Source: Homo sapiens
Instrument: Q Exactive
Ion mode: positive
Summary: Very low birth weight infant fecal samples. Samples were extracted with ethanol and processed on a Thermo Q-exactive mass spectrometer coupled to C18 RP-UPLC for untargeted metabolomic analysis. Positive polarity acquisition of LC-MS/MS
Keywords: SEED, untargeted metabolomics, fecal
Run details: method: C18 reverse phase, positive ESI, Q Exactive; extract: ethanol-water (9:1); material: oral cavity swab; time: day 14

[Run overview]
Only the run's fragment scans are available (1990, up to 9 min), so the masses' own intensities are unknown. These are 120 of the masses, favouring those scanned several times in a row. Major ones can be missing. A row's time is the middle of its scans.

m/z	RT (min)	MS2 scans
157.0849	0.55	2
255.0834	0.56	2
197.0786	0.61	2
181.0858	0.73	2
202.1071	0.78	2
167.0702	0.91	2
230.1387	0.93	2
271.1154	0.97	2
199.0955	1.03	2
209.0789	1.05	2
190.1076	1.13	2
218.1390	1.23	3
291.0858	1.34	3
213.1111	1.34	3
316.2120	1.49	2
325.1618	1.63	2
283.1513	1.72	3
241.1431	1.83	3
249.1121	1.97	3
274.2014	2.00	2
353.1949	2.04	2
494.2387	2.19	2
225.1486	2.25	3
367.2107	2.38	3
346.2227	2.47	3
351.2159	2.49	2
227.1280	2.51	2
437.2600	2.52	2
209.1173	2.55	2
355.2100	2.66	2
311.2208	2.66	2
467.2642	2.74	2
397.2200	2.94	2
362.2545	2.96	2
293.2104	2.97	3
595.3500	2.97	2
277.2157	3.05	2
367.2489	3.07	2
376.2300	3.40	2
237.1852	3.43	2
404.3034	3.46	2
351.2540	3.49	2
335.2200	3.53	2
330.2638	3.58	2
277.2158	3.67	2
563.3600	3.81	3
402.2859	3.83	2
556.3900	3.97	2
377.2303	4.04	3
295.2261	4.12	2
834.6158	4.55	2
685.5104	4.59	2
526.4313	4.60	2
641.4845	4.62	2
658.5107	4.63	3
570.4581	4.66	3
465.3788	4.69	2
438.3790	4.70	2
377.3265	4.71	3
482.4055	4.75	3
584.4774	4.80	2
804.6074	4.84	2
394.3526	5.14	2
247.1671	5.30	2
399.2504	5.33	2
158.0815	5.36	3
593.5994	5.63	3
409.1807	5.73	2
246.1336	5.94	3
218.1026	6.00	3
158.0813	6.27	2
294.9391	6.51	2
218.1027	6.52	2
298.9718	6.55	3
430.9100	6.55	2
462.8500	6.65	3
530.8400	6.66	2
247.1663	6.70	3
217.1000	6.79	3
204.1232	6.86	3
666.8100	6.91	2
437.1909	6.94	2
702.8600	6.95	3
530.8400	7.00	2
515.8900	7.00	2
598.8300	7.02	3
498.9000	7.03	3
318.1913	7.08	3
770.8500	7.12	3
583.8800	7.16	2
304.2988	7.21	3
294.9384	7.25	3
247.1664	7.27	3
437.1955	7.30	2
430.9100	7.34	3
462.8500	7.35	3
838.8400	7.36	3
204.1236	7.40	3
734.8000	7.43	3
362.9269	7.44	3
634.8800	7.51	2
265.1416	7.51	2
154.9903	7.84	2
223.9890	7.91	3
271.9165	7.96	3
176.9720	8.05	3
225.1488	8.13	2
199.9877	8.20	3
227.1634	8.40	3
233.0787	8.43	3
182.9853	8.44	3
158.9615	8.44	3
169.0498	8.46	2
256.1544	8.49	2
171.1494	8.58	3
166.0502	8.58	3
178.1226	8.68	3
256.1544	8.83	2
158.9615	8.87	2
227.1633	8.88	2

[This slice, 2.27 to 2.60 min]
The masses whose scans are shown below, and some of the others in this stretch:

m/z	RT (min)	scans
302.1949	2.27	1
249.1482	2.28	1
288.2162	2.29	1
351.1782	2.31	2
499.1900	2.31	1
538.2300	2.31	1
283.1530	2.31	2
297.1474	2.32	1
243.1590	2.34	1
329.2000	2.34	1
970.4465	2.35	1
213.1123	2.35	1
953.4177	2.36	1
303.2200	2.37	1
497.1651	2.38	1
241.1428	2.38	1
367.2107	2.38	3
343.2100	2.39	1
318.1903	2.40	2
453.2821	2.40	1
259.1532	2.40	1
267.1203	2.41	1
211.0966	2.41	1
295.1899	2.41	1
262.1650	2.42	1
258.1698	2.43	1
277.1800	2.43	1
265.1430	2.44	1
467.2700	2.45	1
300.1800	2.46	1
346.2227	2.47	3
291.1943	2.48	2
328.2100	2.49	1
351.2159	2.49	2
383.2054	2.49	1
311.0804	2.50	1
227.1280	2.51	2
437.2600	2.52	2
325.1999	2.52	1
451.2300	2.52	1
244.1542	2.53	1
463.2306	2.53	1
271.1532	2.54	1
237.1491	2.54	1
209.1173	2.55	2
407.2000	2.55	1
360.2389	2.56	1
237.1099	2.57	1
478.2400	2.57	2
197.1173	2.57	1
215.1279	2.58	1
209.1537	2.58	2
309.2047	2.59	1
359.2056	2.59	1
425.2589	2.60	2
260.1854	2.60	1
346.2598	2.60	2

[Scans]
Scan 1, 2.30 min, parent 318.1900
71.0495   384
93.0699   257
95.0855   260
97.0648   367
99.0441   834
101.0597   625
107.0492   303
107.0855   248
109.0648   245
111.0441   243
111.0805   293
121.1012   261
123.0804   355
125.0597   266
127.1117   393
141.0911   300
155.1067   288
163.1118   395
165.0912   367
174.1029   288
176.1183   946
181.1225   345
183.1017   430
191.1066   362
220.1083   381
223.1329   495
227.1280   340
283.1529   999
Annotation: Ion C15H28NO6+, likely [M+NH4]+ of C15H24O6; structure open.
Peak assignments:
- 71.0495 C4H7O+
- 93.0699 C7H9+
- 95.0855 C7H11+
- 97.0648 C6H9O+
- 99.0441 C5H7O2+
- 101.0597 C5H9O2+
- 107.0492 C7H7O+
- 107.0855 C8H11+
- 109.0648 C7H9O+
- 111.0441 C6H7O2+
- 111.0805 C7H11O+
- 121.1012 C9H13+
- 125.0597 C7H9O2+
- 127.1117 C8H15O+
- 141.0911 C8H13O2+
- 155.1067 C9H15O2+
- 163.1118 C11H15O+
- 165.0912 C10H13O2+
- 181.1225 C11H17O2+
- 183.1017 C10H15O3+
- 191.1066 C12H15O2+
- 223.1329 C13H19O3+
- 227.1280 C12H19O4+

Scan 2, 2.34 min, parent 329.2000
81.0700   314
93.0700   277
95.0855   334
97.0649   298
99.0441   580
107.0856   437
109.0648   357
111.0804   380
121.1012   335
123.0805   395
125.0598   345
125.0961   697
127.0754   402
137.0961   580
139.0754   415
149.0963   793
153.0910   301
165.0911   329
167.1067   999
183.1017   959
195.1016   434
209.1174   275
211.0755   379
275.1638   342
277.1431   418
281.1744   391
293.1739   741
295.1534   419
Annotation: Low-mass fragments fit 149.0963 C10H13O+, 137.0961 C9H13O+, 127.0754 C7H11O2+, 125.0961 C8H13O+, 125.0598 C7H9O2+, 121.1012 C9H13+, 111.0804 C7H11O+, 109.0648 C7H9O+, 107.0856 C8H11+, 99.0441 C5H7O2+, 97.0649 C6H9O+, 95.0855 C7H11+, 93.0700 C7H9+, 81.0700 C6H9+. Formula: undetermined. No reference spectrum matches.

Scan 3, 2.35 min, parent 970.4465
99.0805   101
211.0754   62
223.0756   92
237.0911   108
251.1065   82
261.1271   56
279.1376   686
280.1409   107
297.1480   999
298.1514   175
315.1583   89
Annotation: Ion C50H68NO18+, likely [2M+NH4]+ of C25H32O9; structure open. Another ion of the same compound would help confirm this.
Peak assignments:
- 99.0805 C6H11O+
- 211.0754 C14H11O2+
- 223.0756 C15H11O2+
- 237.0911 C16H13O2+
- 251.1065 C17H15O2+
- 261.1271 C19H17O+
- 279.1376 C19H19O2+
- 297.1480 C19H21O3+
- 315.1583 C19H23O4+

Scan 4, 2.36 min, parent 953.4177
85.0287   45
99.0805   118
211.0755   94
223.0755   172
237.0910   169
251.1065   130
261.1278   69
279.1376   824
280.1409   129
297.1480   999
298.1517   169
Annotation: Comes out with scan 3, and together they fit one molecule, C25H32O9, as [2M+NH4]+ there and [2M+H]+ here. That would make the ion C50H65O18+.
Ranked candidates for C25H32O9 [2M+H]+:
- 0.24 OCC1OC(OC2CCc3ccc(O)c(c3)-c3cc(ccc3O)CCC(O)C2)C(O)C(O)C1O
- 0.76 not listed
Peak assignments:
- 85.0287 C4H5O2+
- 99.0805 C6H11O+
- 211.0755 C14H11O2+
- 223.0755 C15H11O2+
- 237.0910 C16H13O2+
- 251.1065 C17H15O2+
- 261.1278 C19H17O+
- 279.1376 C19H19O2+
- 297.1480 C19H21O3+

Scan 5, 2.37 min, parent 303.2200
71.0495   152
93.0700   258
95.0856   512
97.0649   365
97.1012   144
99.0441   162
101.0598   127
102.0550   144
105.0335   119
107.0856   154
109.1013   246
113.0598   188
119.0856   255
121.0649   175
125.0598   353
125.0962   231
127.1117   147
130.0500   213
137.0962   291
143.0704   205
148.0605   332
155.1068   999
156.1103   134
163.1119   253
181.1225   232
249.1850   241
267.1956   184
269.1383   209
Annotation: Low-mass fragments fit 127.1117 C8H15O+, 125.0962 C8H13O+, 109.1013 C8H13+, 102.0550 C4H8NO2+, 101.0598 C5H9O2+, 99.0441 C5H7O2+, 97.1012 C7H13+, 97.0649 C6H9O+, 95.0856 C7H11+, 93.0700 C7H9+, 71.0495 C4H7O+. Formula: undetermined. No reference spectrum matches.

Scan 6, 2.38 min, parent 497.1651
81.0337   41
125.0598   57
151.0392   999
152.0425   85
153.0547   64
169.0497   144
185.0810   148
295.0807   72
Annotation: Tentatively COc1cc(C(=O)OCC2OC(Oc3cc(OC)c(OC)c(OC)c3)C(O)C(O)C2O)ccc1O or a related isomer (C23H28O12, [M+H]+). Likely class: Tannins.
Peak assignments:
- 81.0337 C5H5O+
- 125.0598 C7H9O2+
- 151.0392 C8H7O3+
- 153.0547 C8H9O3+
- 169.0497 C8H9O4+
- 185.0810 C9H13O4+
- 295.0807 C14H15O7+

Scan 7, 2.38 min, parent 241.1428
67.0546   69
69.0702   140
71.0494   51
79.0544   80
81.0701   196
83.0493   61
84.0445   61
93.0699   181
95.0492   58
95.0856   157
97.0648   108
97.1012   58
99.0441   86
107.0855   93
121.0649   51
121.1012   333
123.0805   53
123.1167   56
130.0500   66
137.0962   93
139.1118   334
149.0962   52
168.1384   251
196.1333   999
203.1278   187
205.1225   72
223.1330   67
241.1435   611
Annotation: Ion formula probably C13H21O4+.
Ranked candidates for C13H20O4 [M+H]+:
- 0.04 bis(prop-2-enyl) heptanedioate, C=CCOC(=O)CCCCCC(=O)OCC=C
- 0.03 C#CCOC(=O)CCCCCCCCC(=O)O (in silico)
- 0.03 9-acetyloxynona-2,7-dienyl acetate, CC(=O)OCC=CCCCC=CCOC(C)=O
- 0.90 not listed
Peak assignments:
- 67.0546 C5H7+
- 69.0702 C5H9+
- 71.0494 C4H7O+
- 79.0544 C6H7+
- 81.0701 C6H9+
- 83.0493 C5H7O+
- 93.0699 C7H9+
- 95.0492 C6H7O+
- 95.0856 C7H11+
- 97.0648 C6H9O+
- 97.1012 C7H13+
- 99.0441 C5H7O2+
- 107.0855 C8H11+
- 121.0649 C8H9O+
- 121.1012 C9H13+
- 123.1167 C9H15+
- 137.0962 C9H13O+
- 139.1118 C9H15O+
- 149.0962 C10H13O+
- 203.1278 C10H19O4+
- 205.1225 C13H17O2+
- 223.1330 C13H19O3+
- 241.1435 C13H21O4+ (precursor)

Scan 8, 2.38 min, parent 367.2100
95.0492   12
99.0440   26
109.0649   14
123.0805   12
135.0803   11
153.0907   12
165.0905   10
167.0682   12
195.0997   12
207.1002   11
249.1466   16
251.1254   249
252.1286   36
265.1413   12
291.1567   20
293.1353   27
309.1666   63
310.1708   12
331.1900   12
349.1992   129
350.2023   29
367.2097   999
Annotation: Reads as magnesium adduct ion (MgC16H36O5Cl+).

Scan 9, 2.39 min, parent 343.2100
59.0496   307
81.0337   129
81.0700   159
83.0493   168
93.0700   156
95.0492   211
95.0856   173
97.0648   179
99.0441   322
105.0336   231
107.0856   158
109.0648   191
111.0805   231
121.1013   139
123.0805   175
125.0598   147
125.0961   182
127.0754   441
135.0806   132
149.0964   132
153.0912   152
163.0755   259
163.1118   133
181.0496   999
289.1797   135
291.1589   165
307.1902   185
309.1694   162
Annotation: Ion C18H31O6+, likely [M+H]+ of C18H30O6; structure open.
Peak assignments:
- 59.0496 C3H7O+
- 81.0337 C5H5O+
- 81.0700 C6H9+
- 83.0493 C5H7O+
- 93.0700 C7H9+
- 95.0492 C6H7O+
- 95.0856 C7H11+
- 97.0648 C6H9O+
- 99.0441 C5H7O2+
- 105.0336 C7H5O+
- 107.0856 C8H11+
- 109.0648 C7H9O+
- 111.0805 C7H11O+
- 121.1013 C9H13+
- 125.0598 C7H9O2+
- 125.0961 C8H13O+
- 127.0754 C7H11O2+
- 135.0806 C9H11O+
- 149.0964 C10H13O+
- 153.0912 C9H13O2+
- 163.0755 C10H11O2+
- 163.1118 C11H15O+
- 181.0496 C9H9O4+
- 289.1797 C18H25O3+
- 291.1589 C17H23O4+
- 307.1902 C18H27O4+
- 309.1694 C17H25O5+

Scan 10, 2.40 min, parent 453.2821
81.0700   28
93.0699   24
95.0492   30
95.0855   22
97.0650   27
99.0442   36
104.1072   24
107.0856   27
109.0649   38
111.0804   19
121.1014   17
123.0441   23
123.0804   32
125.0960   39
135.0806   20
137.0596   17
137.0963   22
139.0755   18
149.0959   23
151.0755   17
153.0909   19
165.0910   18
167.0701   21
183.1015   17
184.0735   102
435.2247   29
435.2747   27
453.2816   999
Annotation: Low-mass fragments fit 137.0963 C9H13O+, 135.0806 C9H11O+, 123.0441 C7H7O2+, 121.1014 C9H13+, 111.0804 C7H11O+, 109.0649 C7H9O+, 107.0856 C8H11+, 104.1072 C5H14NO+, 99.0442 C5H7O2+, 97.0650 C6H9O+, 95.0855 C7H11+, 95.0492 C6H7O+, 93.0699 C7H9+, 81.0700 C6H9+. Possible markers: 104.1072 (choline). Formula: undetermined. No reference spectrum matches.

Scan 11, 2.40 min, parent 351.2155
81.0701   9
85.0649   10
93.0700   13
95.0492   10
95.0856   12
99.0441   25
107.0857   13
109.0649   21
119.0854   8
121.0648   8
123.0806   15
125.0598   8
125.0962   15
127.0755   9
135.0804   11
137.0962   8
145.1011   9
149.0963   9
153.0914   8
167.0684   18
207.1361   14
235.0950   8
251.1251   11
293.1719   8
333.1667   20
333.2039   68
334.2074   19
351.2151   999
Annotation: Ion C18H32NaO5+, likely [M+Na]+ of C18H32O5; structure open. This scan alone may not settle the call.
Ranked candidates for C18H32O5 [M+Na]+:
- 0.11 12-(5-ethyloxolan-2-yl)-7,12-dihydroxydodec-9-enoic acid, CCC1CCC(C(O)CC=CCC(O)CCCCCC(=O)O)O1
- 0.04 CCC(O)C1CC(O)C(CC=CCCCCCCCC(=O)O)O1
- 0.85 not listed
Peak assignments:
- 81.0701 C6H9+
- 85.0649 C5H9O+
- 93.0700 C7H9+
- 95.0492 C6H7O+
- 95.0856 C7H11+
- 99.0441 C5H7O2+
- 107.0857 C8H11+
- 109.0649 C7H9O+
- 119.0854 C9H11+
- 121.0648 C8H9O+
- 125.0598 C7H9O2+
- 125.0962 C8H13O+
- 127.0755 C7H11O2+
- 135.0804 C9H11O+
- 137.0962 C9H13O+
- 145.1011 C11H13+
- 149.0963 C10H13O+
- 153.0914 C9H13O2+
- 167.0684 C7H12NaO3+
- 207.1361 C11H20NaO2+
- 235.0950 C11H16NaO4+
- 251.1251 C12H20NaO4+
- 293.1719 C15H26NaO4+
- 333.2039 C18H30NaO4+
- 351.2151 C18H32NaO5+ (precursor)

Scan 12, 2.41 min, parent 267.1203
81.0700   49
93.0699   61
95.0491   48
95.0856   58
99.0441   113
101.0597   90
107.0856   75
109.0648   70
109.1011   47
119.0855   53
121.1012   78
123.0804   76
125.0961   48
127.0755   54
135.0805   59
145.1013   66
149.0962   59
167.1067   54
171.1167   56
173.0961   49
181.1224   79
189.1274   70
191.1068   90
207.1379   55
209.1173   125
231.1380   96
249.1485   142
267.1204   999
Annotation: Ion C12H20NaO5+, likely [M+Na]+ of C12H20O5; structure open.
Peak assignments:
- 81.0700 C6H9+
- 93.0699 C7H9+
- 95.0491 C6H7O+
- 95.0856 C7H11+
- 99.0441 C5H7O2+
- 101.0597 C5H9O2+
- 107.0856 C8H11+
- 109.0648 C7H9O+
- 109.1011 C8H13+
- 119.0855 C9H11+
- 121.1012 C9H13+
- 125.0961 C8H13O+
- 127.0755 C7H11O2+
- 135.0805 C9H11O+
- 145.1013 C11H13+
- 149.0962 C10H13O+
- 167.1067 C10H15O2+
- 173.0961 C12H13O+
- 181.1224 C11H17O2+
- 191.1068 C12H15O2+
- 209.1173 C12H17O3+
- 267.1204 C12H20NaO5+ (precursor)

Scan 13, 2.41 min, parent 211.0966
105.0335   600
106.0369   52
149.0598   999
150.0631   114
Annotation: Tentatively 2-(2-Hydroxyethoxy)ethyl benzoate, O=C(OCCOCCO)c1ccccc1 or a related isomer (C11H14O4, [M+H]+).
Ranked candidates for C11H14O4 [M+H]+:
- 0.44 2-(2-Hydroxyethoxy)ethyl benzoate, O=C(OCCOCCO)c1ccccc1
- 0.56 not listed
Peak assignments:
- 105.0335 C7H5O+
- 149.0598 C9H9O2+

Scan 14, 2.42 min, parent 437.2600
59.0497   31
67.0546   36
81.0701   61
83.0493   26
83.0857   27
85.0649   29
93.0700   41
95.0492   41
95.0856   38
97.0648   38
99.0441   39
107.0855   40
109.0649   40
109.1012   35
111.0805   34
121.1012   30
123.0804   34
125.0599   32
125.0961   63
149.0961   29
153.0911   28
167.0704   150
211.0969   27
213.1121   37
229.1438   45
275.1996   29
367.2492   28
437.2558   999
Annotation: Candidate ion formulas, none certain: C18H37N4O8+ 0.56. Top candidate: [M+H]+ of C18H36N4O8. Assuming C18H37N4O8+: peaks explained: 229.1438 C12H21O4+, 213.1121 C11H17O4+, 211.0969 C11H15O4+, 167.0704 C9H11O3+, 153.0911 C9H13O2+, 149.0961 C10H13O+, 125.0961 C8H13O+, 125.0599 C7H9O2+, 121.1012 C9H13+, 111.0805 C7H11O+, 109.1012 C8H13+, 109.0649 C7H9O+, 107.0855 C8H11+, 99.0441 C5H7O2+, 97.0648 C6H9O+, 95.0856 C7H11+, 95.0492 C6H7O+, 93.0700 C7H9+, 85.0649 C5H9O+, 83.0857 C6H11+, 83.0493 C5H7O+, 81.0701 C6H9+, 67.0546 C5H7+, 59.0497 C3H7O+. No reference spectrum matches.

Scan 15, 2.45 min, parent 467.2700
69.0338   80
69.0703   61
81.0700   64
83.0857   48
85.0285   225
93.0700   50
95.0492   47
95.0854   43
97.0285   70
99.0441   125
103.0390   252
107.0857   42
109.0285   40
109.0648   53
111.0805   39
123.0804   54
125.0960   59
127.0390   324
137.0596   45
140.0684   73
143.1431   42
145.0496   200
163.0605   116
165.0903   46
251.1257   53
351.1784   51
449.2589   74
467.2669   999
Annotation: Precursor loses H2O to 449.2589. Low-mass fragments fit 143.1431 C9H19O+, 127.0390 C6H7O3+, 111.0805 C7H11O+, 109.0648 C7H9O+, 109.0285 C6H5O2+, 107.0857 C8H11+, 103.0390 C4H7O3+, 99.0441 C5H7O2+, 97.0285 C5H5O2+, 95.0854 C7H11+, 95.0492 C6H7O+, 93.0700 C7H9+, 85.0285 C4H5O2+, 83.0857 C6H11+, 81.0700 C6H9+, 69.0703 C5H9+, 69.0338 C4H5O+. Formula: undetermined. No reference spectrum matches.

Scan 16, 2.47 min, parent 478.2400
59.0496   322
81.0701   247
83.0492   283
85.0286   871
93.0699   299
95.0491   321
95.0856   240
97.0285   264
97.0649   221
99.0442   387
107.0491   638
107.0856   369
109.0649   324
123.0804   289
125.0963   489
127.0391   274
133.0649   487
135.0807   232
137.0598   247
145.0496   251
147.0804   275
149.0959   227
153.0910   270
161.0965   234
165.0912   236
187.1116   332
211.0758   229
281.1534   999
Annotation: Low-mass fragments fit 135.0807 C9H11O+, 127.0391 C6H7O3+, 125.0963 C8H13O+, 109.0649 C7H9O+, 107.0856 C8H11+, 107.0491 C7H7O+, 99.0442 C5H7O2+, 97.0649 C6H9O+, 97.0285 C5H5O2+, 95.0856 C7H11+, 95.0491 C6H7O+, 93.0699 C7H9+, 85.0286 C4H5O2+, 83.0492 C5H7O+, 81.0701 C6H9+, 59.0496 C3H7O+. Candidate ion formulas, none certain: C20H36N3O10+ 0.42. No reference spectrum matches.

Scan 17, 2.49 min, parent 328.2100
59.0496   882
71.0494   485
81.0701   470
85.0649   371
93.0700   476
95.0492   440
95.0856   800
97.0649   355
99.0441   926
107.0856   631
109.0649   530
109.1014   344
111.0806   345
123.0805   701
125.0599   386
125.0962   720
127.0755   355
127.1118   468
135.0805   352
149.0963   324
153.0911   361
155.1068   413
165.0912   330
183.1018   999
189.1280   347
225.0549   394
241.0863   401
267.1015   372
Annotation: Ion formula probably C17H30NO5+. Another ion of the same compound would help confirm this.
Peak assignments:
- 59.0496 C3H7O+
- 71.0494 C4H7O+
- 81.0701 C6H9+
- 85.0649 C5H9O+
- 93.0700 C7H9+
- 95.0492 C6H7O+
- 95.0856 C7H11+
- 97.0649 C6H9O+
- 99.0441 C5H7O2+
- 107.0856 C8H11+
- 109.0649 C7H9O+
- 109.1014 C8H13+
- 111.0806 C7H11O+
- 125.0599 C7H9O2+
- 125.0962 C8H13O+
- 127.0755 C7H11O2+
- 127.1118 C8H15O+
- 135.0805 C9H11O+
- 149.0963 C10H13O+
- 153.0911 C9H13O2+
- 155.1068 C9H15O2+
- 165.0912 C10H13O2+
- 183.1018 C10H15O3+

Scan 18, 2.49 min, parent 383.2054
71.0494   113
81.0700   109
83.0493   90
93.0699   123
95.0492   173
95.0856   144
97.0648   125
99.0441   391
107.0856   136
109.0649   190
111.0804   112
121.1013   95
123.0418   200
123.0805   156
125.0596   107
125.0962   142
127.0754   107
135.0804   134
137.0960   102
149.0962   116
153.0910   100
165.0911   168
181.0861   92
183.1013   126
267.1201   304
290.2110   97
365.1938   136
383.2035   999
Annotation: Low-mass fragments fit 149.0962 C10H13O+, 127.0754 C7H11O2+, 125.0962 C8H13O+, 121.1013 C9H13+, 111.0804 C7H11O+, 109.0649 C7H9O+, 107.0856 C8H11+, 99.0441 C5H7O2+, 97.0648 C6H9O+, 95.0856 C7H11+, 95.0492 C6H7O+, 93.0699 C7H9+, 83.0493 C5H7O+, 81.0700 C6H9+, 71.0494 C4H7O+. Candidate ion formulas, none certain: C18H32NaO7+ 0.23. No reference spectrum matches.

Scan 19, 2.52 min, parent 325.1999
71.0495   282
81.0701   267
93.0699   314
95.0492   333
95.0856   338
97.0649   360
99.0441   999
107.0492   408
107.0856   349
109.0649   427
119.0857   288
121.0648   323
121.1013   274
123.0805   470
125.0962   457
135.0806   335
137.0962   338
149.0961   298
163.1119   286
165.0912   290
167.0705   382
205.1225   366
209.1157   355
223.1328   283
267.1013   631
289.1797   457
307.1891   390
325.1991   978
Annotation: Precursor loses H2O to 307.1891, 2 H2O to 289.1797. Low-mass fragments fit 163.1119 C11H15O+, 149.0961 C10H13O+, 137.0962 C9H13O+, 135.0806 C9H11O+, 125.0962 C8H13O+, 121.1013 C9H13+, 121.0648 C8H9O+, 119.0857 C9H11+, 109.0649 C7H9O+, 107.0856 C8H11+, 107.0492 C7H7O+, 99.0441 C5H7O2+, 97.0649 C6H9O+, 95.0856 C7H11+, 95.0492 C6H7O+, 93.0699 C7H9+, 81.0701 C6H9+, 71.0495 C4H7O+. Formula: undetermined. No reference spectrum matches.

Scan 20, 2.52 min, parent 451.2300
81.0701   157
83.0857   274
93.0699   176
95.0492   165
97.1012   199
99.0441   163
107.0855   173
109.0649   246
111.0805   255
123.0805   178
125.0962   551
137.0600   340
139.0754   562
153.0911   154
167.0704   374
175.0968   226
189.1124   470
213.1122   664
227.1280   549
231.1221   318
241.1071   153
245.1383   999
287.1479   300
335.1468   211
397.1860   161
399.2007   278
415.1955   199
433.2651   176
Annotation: Ion C22H36NaO8+, likely [M+Na]+ of C22H36O8; structure open. Another ion of the same compound would help confirm this.
Peak assignments:
- 81.0701 C6H9+
- 83.0857 C6H11+
- 93.0699 C7H9+
- 95.0492 C6H7O+
- 97.1012 C7H13+
- 99.0441 C5H7O2+
- 107.0855 C8H11+
- 109.0649 C7H9O+
- 111.0805 C7H11O+
- 125.0962 C8H13O+
- 137.0600 C8H9O2+
- 139.0754 C8H11O2+
- 153.0911 C9H13O2+
- 167.0704 C9H11O3+
- 175.0968 C8H15O4+
- 189.1124 C9H17O4+
- 213.1122 C11H17O4+
- 227.1280 C12H19O4+
- 231.1221 C11H19O5+
- 241.1071 C12H17O5+
- 245.1383 C12H21O5+
- 335.1468 C16H24NaO6+

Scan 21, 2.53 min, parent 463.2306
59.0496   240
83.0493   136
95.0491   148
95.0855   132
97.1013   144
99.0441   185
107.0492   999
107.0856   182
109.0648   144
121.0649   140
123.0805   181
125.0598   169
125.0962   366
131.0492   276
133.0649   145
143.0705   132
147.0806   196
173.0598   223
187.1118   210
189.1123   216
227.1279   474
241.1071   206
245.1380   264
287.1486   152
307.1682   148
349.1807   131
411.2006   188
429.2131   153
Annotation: Ion formula probably C25H35O8+. This scan alone may not settle the call.
Peak assignments:
- 59.0496 C3H7O+
- 83.0493 C5H7O+
- 95.0491 C6H7O+
- 95.0855 C7H11+
- 97.1013 C7H13+
- 99.0441 C5H7O2+
- 107.0492 C7H7O+
- 107.0856 C8H11+
- 109.0648 C7H9O+
- 121.0649 C8H9O+
- 125.0598 C7H9O2+
- 125.0962 C8H13O+
- 131.0492 C9H7O+
- 133.0649 C9H9O+
- 143.0705 C7H11O3+
- 147.0806 C10H11O+
- 173.0598 C11H9O2+
- 187.1118 C13H15O+
- 189.1123 C9H17O4+
- 227.1279 C12H19O4+
- 241.1071 C12H17O5+
- 245.1380 C12H21O5+
- 287.1486 C14H23O6+
- 349.1807 C23H25O3+
- 411.2006 C21H31O8+

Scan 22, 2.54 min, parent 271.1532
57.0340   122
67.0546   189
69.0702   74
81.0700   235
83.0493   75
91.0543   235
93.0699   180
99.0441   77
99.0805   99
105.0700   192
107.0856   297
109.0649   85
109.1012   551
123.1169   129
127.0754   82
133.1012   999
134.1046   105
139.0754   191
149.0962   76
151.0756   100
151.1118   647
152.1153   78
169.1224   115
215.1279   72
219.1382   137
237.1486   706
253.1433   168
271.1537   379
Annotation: Ion formula probably C14H23O5+. This scan alone may not settle the call.
Peak assignments:
- 57.0340 C3H5O+
- 67.0546 C5H7+
- 69.0702 C5H9+
- 81.0700 C6H9+
- 83.0493 C5H7O+
- 91.0543 C7H7+
- 93.0699 C7H9+
- 99.0441 C5H7O2+
- 99.0805 C6H11O+
- 105.0700 C8H9+
- 107.0856 C8H11+
- 109.0649 C7H9O+
- 109.1012 C8H13+
- 123.1169 C9H15+
- 127.0754 C7H11O2+
- 133.1012 C10H13+
- 139.0754 C8H11O2+
- 149.0962 C10H13O+
- 151.0756 C9H11O2+
- 151.1118 C10H15O+
- 169.1224 C10H17O2+
- 215.1279 C11H19O4+
- 253.1433 C14H21O4+
- 271.1537 C14H23O5+ (precursor)

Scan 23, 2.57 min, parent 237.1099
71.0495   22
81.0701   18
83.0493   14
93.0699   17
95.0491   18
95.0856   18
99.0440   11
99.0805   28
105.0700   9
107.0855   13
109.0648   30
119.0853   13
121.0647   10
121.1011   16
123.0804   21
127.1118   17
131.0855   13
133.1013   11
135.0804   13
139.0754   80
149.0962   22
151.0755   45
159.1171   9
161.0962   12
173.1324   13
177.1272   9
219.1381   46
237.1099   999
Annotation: Ion formula C11H18NaO4+; adduct and structure open. Another ion of the same compound would help confirm this.
Peak assignments:
- 71.0495 C4H7O+
- 81.0701 C6H9+
- 83.0493 C5H7O+
- 93.0699 C7H9+
- 95.0491 C6H7O+
- 95.0856 C7H11+
- 99.0440 C5H7O2+
- 99.0805 C6H11O+
- 105.0700 C8H9+
- 107.0855 C8H11+
- 109.0648 C7H9O+
- 119.0853 C9H11+
- 121.0647 C8H9O+
- 121.1011 C9H13+
- 127.1118 C8H15O+
- 131.0855 C10H11+
- 133.1013 C10H13+
- 135.0804 C9H11O+
- 139.0754 C8H11O2+
- 149.0962 C10H13O+
- 151.0755 C9H11O2+
- 161.0962 C11H13O+
- 237.1099 C11H18NaO4+ (precursor)

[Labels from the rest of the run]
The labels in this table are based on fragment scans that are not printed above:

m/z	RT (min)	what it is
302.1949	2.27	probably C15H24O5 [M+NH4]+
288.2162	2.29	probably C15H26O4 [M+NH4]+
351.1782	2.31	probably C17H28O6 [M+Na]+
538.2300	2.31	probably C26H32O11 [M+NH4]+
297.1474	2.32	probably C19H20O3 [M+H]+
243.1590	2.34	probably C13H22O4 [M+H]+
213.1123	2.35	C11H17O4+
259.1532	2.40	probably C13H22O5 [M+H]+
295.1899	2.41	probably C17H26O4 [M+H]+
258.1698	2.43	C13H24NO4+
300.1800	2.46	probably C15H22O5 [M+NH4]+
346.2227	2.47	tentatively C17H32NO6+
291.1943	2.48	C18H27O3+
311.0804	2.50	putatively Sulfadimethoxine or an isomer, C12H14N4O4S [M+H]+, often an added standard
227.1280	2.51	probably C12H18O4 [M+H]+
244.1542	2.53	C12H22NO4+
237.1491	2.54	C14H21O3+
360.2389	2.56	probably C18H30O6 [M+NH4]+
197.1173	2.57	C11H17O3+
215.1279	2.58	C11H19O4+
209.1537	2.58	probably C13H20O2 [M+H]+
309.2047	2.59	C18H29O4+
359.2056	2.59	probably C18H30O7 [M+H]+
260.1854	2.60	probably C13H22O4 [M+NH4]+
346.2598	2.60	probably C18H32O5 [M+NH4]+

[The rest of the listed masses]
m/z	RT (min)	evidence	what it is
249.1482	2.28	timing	probably [M+H-2H2O]+ of the molecule that gives 302.1949 (C15H24O5)
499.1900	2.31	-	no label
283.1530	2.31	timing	probably [M+H-H2O]+ of the molecule that gives 318.1903 (C15H24O6)
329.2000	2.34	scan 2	no label
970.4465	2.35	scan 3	probably C25H32O9 [2M+NH4]+
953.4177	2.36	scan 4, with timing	probably [2M+H]+ of the molecule that gives 970.4465 (C25H32O9)
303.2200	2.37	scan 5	no label
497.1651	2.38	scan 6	tentatively COc1cc(C(=O)OCC2OC(Oc3cc(OC)c(OC)c(OC)c3)C(O)C(O)C2O)ccc1O or an isomer, C23H28O12 [M+H]+
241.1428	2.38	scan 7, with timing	probably [M+H-H2O]+ of the molecule that gives 259.1532 (C13H22O5)
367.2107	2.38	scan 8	probably a magnesium adduct ion
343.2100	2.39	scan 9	probably C18H30O6 [M+H]+
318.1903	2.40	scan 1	probably C15H24O6 [M+NH4]+
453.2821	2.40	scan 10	no label
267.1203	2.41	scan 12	probably C12H20O5 [M+Na]+
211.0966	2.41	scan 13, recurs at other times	tentatively 2-(2-Hydroxyethoxy)ethyl benzoate or an isomer, C11H14O4 [M+H]+, usually a lab contaminant (perhaps background, or a peak's tail)
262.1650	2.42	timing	probably [M+NH4]+ of the molecule that gives 267.1203 (C12H20O5)
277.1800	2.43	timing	probably [M+H-H2O]+ of the molecule that gives 295.1899 (C17H26O4)
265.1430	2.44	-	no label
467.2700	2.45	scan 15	no label
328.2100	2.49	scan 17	tentatively C17H30NO5+
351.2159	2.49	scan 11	probably C18H32O5 [M+Na]+
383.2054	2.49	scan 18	no label
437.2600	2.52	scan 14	no label
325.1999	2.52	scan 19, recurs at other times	no label (perhaps background, or a peak's tail)
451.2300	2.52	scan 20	probably C22H36O8 [M+Na]+
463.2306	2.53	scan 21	tentatively C25H35O8+
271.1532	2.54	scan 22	tentatively C14H23O5+
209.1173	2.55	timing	probably [M+H-H2O]+ of the molecule that gives 227.1280 (C12H18O4)
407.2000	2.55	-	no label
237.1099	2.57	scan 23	probably C11H18NaO4+
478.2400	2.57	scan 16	no label
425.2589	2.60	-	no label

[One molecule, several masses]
- At 2.27 min, 2 masses probably come from one molecule, C15H24O5: 302.1949 [M+NH4]+ and 249.1482 [M+H-2H2O]+.
- At 2.35 min, 2 masses probably come from one molecule, C25H32O9: 970.4465 [2M+NH4]+ and 953.4177 [2M+H]+.
- At 2.40 min, 2 masses probably come from one molecule, C15H24O6: 318.1903 [M+NH4]+ and 283.1530 [M+H-H2O]+.
- At 2.40 min, 2 masses probably come from one molecule, C13H22O5: 259.1532 [M+H]+ and 241.1428 [M+H-H2O]+.
- At 2.41 min, 2 masses probably come from one molecule, C12H20O5: 267.1203 [M+Na]+ and 262.1650 [M+NH4]+.
- At 2.41 min, 2 masses probably come from one molecule, C17H26O4: 295.1899 [M+H]+ and 277.1800 [M+H-H2O]+.
- At 2.51 min, 2 masses probably come from one molecule, C12H18O4: 227.1280 [M+H]+ and 209.1173 [M+H-H2O]+.